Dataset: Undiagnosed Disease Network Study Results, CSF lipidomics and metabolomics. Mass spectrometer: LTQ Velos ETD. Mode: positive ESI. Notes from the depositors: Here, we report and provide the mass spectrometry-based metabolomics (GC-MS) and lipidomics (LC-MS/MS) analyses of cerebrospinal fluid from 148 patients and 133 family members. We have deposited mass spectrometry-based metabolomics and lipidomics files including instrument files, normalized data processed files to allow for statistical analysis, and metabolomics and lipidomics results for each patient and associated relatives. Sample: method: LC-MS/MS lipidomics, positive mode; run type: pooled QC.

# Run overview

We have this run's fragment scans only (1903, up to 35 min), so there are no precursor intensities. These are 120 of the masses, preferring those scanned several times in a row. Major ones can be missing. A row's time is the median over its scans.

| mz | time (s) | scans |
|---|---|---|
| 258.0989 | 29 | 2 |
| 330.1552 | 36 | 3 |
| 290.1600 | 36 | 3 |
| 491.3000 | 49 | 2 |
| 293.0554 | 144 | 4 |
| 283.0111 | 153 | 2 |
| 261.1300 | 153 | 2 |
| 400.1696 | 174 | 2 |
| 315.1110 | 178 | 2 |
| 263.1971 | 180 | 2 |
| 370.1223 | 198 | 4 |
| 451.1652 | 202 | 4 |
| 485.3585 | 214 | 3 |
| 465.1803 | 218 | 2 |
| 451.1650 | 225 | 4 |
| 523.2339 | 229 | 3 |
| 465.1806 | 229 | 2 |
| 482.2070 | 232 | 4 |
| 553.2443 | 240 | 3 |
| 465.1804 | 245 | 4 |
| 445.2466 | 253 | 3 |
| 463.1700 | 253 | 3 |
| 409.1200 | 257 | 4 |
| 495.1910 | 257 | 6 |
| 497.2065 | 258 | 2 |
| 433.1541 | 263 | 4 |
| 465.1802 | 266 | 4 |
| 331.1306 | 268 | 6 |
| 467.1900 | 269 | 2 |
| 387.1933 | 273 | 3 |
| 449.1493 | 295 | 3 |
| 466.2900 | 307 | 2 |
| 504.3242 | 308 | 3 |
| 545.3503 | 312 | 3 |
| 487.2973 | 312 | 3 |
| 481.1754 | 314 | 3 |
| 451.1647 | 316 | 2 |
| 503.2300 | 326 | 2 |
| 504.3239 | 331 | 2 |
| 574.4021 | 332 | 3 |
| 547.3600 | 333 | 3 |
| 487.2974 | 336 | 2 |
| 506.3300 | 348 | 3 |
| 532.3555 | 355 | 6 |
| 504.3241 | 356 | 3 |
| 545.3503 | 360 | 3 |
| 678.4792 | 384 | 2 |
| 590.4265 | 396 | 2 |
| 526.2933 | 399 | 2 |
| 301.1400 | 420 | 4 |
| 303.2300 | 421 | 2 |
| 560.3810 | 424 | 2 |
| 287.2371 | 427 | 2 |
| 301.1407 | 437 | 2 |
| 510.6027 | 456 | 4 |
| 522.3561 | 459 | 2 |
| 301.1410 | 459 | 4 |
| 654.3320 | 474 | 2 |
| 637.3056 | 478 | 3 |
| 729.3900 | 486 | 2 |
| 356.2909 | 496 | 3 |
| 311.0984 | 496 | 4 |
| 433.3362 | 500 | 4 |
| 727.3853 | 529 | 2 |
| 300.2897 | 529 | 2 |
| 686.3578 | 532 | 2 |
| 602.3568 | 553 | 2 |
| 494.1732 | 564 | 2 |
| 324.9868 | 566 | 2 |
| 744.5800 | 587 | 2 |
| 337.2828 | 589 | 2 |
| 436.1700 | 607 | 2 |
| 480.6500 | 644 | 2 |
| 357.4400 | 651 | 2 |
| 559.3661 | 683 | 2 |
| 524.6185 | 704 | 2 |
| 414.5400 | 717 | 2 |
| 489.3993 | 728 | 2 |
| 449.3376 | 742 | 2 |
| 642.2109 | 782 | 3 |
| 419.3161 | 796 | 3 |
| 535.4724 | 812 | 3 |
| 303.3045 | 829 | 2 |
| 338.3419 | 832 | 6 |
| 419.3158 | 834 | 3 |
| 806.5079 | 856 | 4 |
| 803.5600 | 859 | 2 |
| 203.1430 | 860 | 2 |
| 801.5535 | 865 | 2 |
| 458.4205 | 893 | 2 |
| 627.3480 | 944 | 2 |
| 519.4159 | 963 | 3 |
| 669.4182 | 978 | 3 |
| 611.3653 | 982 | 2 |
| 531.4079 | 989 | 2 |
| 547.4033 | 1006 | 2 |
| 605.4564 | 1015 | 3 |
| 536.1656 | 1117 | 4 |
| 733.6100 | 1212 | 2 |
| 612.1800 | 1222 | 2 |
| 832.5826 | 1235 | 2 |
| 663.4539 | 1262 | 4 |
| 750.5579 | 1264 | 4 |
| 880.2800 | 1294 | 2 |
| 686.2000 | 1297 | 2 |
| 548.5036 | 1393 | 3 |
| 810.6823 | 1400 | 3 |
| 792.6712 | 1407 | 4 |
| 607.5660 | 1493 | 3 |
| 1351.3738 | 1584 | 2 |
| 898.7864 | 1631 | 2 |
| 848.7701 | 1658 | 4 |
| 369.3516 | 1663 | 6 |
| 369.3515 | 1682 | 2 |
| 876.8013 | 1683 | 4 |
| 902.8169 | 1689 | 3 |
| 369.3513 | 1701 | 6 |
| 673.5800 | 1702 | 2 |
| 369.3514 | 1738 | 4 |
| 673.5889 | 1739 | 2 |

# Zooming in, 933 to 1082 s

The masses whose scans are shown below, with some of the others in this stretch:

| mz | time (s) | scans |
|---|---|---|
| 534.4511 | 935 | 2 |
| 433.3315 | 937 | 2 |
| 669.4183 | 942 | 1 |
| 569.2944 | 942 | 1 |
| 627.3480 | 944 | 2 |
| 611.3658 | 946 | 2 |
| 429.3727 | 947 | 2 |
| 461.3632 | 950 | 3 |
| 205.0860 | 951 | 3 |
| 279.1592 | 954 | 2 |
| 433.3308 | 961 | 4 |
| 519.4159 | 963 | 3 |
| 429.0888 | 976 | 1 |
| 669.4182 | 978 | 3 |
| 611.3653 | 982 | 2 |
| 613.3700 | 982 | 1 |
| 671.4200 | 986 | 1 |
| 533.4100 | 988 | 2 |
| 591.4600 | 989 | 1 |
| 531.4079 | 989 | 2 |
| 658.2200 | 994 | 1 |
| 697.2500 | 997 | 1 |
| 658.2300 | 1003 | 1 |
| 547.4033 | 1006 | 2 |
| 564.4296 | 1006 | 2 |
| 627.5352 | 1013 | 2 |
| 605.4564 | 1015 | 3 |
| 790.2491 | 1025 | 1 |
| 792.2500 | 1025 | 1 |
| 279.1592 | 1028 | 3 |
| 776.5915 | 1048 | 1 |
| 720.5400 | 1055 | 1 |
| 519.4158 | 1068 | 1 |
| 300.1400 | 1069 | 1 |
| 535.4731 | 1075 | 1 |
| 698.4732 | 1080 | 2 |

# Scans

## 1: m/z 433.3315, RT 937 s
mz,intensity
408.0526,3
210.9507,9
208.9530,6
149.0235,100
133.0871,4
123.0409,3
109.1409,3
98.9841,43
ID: Ion formula probably C27H45O4+. Confidence 0.58.
Chance of each structure for C27H44O4 [M+H]+:
- 2-O-decyl 1-O-nonyl benzene-1,2-dicarboxylate, CCCCCCCCCCOC(=O)c1ccccc1C(=O)OCCCCCCCCC: 0.16
- none of these: 0.84

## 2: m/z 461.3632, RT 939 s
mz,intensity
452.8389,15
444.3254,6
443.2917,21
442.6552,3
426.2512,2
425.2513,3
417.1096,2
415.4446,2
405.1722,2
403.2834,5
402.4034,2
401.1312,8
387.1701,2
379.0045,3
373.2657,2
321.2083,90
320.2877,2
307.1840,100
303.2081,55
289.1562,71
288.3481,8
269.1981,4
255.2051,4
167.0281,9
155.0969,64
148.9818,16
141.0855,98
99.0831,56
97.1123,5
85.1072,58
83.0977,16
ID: Ion formula C29H49O4+; adduct and structure open. This scan alone may not settle the call. Some main peaks are unassigned, so the spectrum may be mixed.

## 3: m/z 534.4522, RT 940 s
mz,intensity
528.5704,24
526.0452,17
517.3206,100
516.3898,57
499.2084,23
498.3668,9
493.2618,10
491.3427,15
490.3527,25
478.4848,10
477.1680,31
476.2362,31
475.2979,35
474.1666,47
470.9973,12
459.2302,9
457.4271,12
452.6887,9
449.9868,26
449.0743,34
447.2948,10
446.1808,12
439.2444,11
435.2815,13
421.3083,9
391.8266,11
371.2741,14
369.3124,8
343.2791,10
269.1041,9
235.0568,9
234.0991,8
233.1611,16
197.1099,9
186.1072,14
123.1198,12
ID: Ion formula C33H60NO4+; adduct and structure open. This scan alone may not settle the call. Some main peaks are unassigned, so the spectrum may be mixed.

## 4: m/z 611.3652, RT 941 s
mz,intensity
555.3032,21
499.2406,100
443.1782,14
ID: Precursor loses C4H8 to 555.3032. Ion formula probably C40H52O3P+. Confidence 0.66.
Chance of each structure for C40H51O3P [M+H]+:
- CC(C)(C)c1ccc(OP(Oc2ccc(-c3ccccc3)cc2)Oc2ccc(C(C)(C)C)cc2C(C)(C)C)c(C(C)(C)C)c1 (in silico): 0.10
- none of these: 0.90

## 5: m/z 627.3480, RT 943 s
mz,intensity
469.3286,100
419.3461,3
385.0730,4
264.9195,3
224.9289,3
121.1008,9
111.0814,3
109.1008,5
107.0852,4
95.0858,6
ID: Small ions: 121.1008 C9H13+, 95.0858 C7H11+. No formula scored well. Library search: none.

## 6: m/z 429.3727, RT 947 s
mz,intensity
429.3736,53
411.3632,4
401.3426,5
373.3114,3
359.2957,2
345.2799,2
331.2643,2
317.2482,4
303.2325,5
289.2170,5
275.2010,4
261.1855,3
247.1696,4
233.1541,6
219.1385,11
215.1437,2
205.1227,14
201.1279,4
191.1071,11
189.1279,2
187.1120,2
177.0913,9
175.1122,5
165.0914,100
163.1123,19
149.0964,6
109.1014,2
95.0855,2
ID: Ion formula C29H49O2+; adduct and structure open. Confidence 0.98. Likely class: Prenol lipids.

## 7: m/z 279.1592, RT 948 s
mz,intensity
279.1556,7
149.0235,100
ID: Ion C16H23O4+, likely [M+H]+ of C16H22O4; structure open. Confidence 0.73. Likely class: Benzene and substituted derivatives. This scan alone may not settle the call.
Chance of each structure for C16H22O4 [M+H]+:
- Dibutyl phthalate, CCCCOC(=O)c1ccccc1C(=O)OCCCC: 0.27
- Octyl hydrogen phthalate, CCCCCCCCOC(=O)c1ccccc1C(=O)O: 0.06
- Diisobutyl phthalate, CC(C)COC(=O)c1ccccc1C(=O)OCC(C)C: 0.06
- none of these: 0.61

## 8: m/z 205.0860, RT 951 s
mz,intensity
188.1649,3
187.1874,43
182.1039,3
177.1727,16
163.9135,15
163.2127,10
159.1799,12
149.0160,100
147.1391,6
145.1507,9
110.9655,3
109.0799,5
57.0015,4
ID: Ion formula probably C12H13O3+. This scan alone may not settle the call. Some main peaks are unassigned, so the spectrum may be mixed.

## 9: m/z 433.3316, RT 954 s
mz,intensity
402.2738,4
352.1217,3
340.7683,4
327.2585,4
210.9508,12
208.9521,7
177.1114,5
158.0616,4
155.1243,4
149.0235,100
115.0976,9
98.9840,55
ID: Ion formula probably C27H45O4+. Confidence 0.58.
Chance of each structure for C27H44O4 [M+H]+:
- 2-O-decyl 1-O-nonyl benzene-1,2-dicarboxylate, CCCCCCCCCCOC(=O)c1ccccc1C(=O)OCCCCCCCCC: 0.16
- none of these: 0.84

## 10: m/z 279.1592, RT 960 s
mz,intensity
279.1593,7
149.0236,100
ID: Ion C16H23O4+, likely [M+H]+ of C16H22O4; structure open. Confidence 0.96.
Chance of each structure for C16H22O4 [M+H]+:
- Dibutyl phthalate, CCCCOC(=O)c1ccccc1C(=O)OCCCC: 0.35
- Diisobutyl phthalate, CC(C)COC(=O)c1ccccc1C(=O)OCC(C)C: 0.07
- Octyl hydrogen phthalate, CCCCCCCCOC(=O)c1ccccc1C(=O)O: 0.06
- none of these: 0.52

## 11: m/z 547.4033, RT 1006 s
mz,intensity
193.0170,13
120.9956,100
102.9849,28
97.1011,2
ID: Ion formula probably C30H59O6S+. Confidence 0.88.

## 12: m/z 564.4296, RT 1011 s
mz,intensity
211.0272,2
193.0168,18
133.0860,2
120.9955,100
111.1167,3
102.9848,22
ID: Ion formula C30H62NO6S+; adduct and structure open. Confidence 0.92.

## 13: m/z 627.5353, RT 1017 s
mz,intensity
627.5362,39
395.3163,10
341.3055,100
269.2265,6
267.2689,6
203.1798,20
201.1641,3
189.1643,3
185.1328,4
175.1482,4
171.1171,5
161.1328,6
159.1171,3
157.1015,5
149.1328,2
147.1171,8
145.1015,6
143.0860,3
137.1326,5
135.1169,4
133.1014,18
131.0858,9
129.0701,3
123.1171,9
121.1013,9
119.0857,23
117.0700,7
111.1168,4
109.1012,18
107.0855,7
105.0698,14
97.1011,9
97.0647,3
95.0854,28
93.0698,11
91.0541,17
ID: Ion formula C41H71O4+; adduct and structure open. Confidence 0.96.

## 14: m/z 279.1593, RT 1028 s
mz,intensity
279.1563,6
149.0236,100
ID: Ion C16H23O4+, likely [M+H]+ of C16H22O4; structure open. Confidence 0.96. Likely class: Benzene and substituted derivatives.
Chance of each structure for C16H22O4 [M+H]+:
- Dibutyl phthalate, CCCCOC(=O)c1ccccc1C(=O)OCCCC: 0.35
- Octyl hydrogen phthalate, CCCCCCCCOC(=O)c1ccccc1C(=O)O: 0.07
- Diisobutyl phthalate, CC(C)COC(=O)c1ccccc1C(=O)OCC(C)C: 0.07
- none of these: 0.51

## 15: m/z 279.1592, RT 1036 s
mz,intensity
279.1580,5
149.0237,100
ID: Ion C16H23O4+, likely [M+H]+ of C16H22O4; structure open. Confidence 0.93. Likely class: Benzene and substituted derivatives.
Chance of each structure for C16H22O4 [M+H]+:
- Dibutyl phthalate, CCCCOC(=O)c1ccccc1C(=O)OCCCC: 0.35
- Octyl hydrogen phthalate, CCCCCCCCOC(=O)c1ccccc1C(=O)O: 0.07
- Diisobutyl phthalate, CC(C)COC(=O)c1ccccc1C(=O)OCC(C)C: 0.07
- none of these: 0.51

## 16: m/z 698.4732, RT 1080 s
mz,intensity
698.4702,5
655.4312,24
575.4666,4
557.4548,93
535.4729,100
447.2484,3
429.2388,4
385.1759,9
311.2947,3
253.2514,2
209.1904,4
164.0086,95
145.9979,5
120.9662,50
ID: Ion C36H70NNaO8P+, likely [M+Na]+ of C36H70NO8P; structure open. Confidence 0.99. Likely class: Glycerophospholipids.

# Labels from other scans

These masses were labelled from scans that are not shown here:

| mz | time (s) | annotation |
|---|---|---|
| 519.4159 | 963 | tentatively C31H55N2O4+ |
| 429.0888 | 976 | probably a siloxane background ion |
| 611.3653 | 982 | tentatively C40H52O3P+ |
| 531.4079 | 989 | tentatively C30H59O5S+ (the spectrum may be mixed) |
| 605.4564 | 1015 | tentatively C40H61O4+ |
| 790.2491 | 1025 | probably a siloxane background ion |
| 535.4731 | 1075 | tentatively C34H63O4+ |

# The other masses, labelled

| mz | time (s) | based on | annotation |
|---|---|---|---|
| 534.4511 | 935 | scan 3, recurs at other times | probably C33H60NO4+ (the spectrum may be mixed) (perhaps background, or a peak's tail) |
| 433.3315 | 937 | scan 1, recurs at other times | tentatively C27H45O4+ (perhaps background, or a peak's tail) |
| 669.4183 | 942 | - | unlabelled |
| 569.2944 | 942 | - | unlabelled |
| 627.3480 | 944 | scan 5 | unlabelled |
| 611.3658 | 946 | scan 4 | tentatively C40H52O3P+ |
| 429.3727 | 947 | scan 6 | C29H49O2+ |
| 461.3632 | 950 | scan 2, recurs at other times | probably C29H49O4+ (the spectrum may be mixed) (perhaps background, or a peak's tail) |
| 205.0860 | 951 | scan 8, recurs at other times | tentatively C12H13O3+ (the spectrum may be mixed) (perhaps background, or a peak's tail) |
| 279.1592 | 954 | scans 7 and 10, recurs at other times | probably C16H22O4 [M+H]+ (perhaps background, or a peak's tail) |
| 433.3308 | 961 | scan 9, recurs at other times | tentatively C27H45O4+ (perhaps background, or a peak's tail) |
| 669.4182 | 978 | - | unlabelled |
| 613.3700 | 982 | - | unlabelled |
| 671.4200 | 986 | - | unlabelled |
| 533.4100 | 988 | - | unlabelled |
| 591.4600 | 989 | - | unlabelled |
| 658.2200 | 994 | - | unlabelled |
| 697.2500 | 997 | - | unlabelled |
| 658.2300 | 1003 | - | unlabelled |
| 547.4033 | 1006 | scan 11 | tentatively C30H59O6S+ |
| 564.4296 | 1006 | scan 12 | C30H62NO6S+ |
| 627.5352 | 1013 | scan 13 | C41H71O4+ |
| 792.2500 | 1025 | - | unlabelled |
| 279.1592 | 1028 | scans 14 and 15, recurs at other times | probably C16H22O4 [M+H]+ (perhaps background, or a peak's tail) |
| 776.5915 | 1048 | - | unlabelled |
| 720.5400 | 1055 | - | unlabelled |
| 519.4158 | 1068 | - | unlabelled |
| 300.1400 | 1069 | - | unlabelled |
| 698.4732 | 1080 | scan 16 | probably C36H70NO8P [M+Na]+ |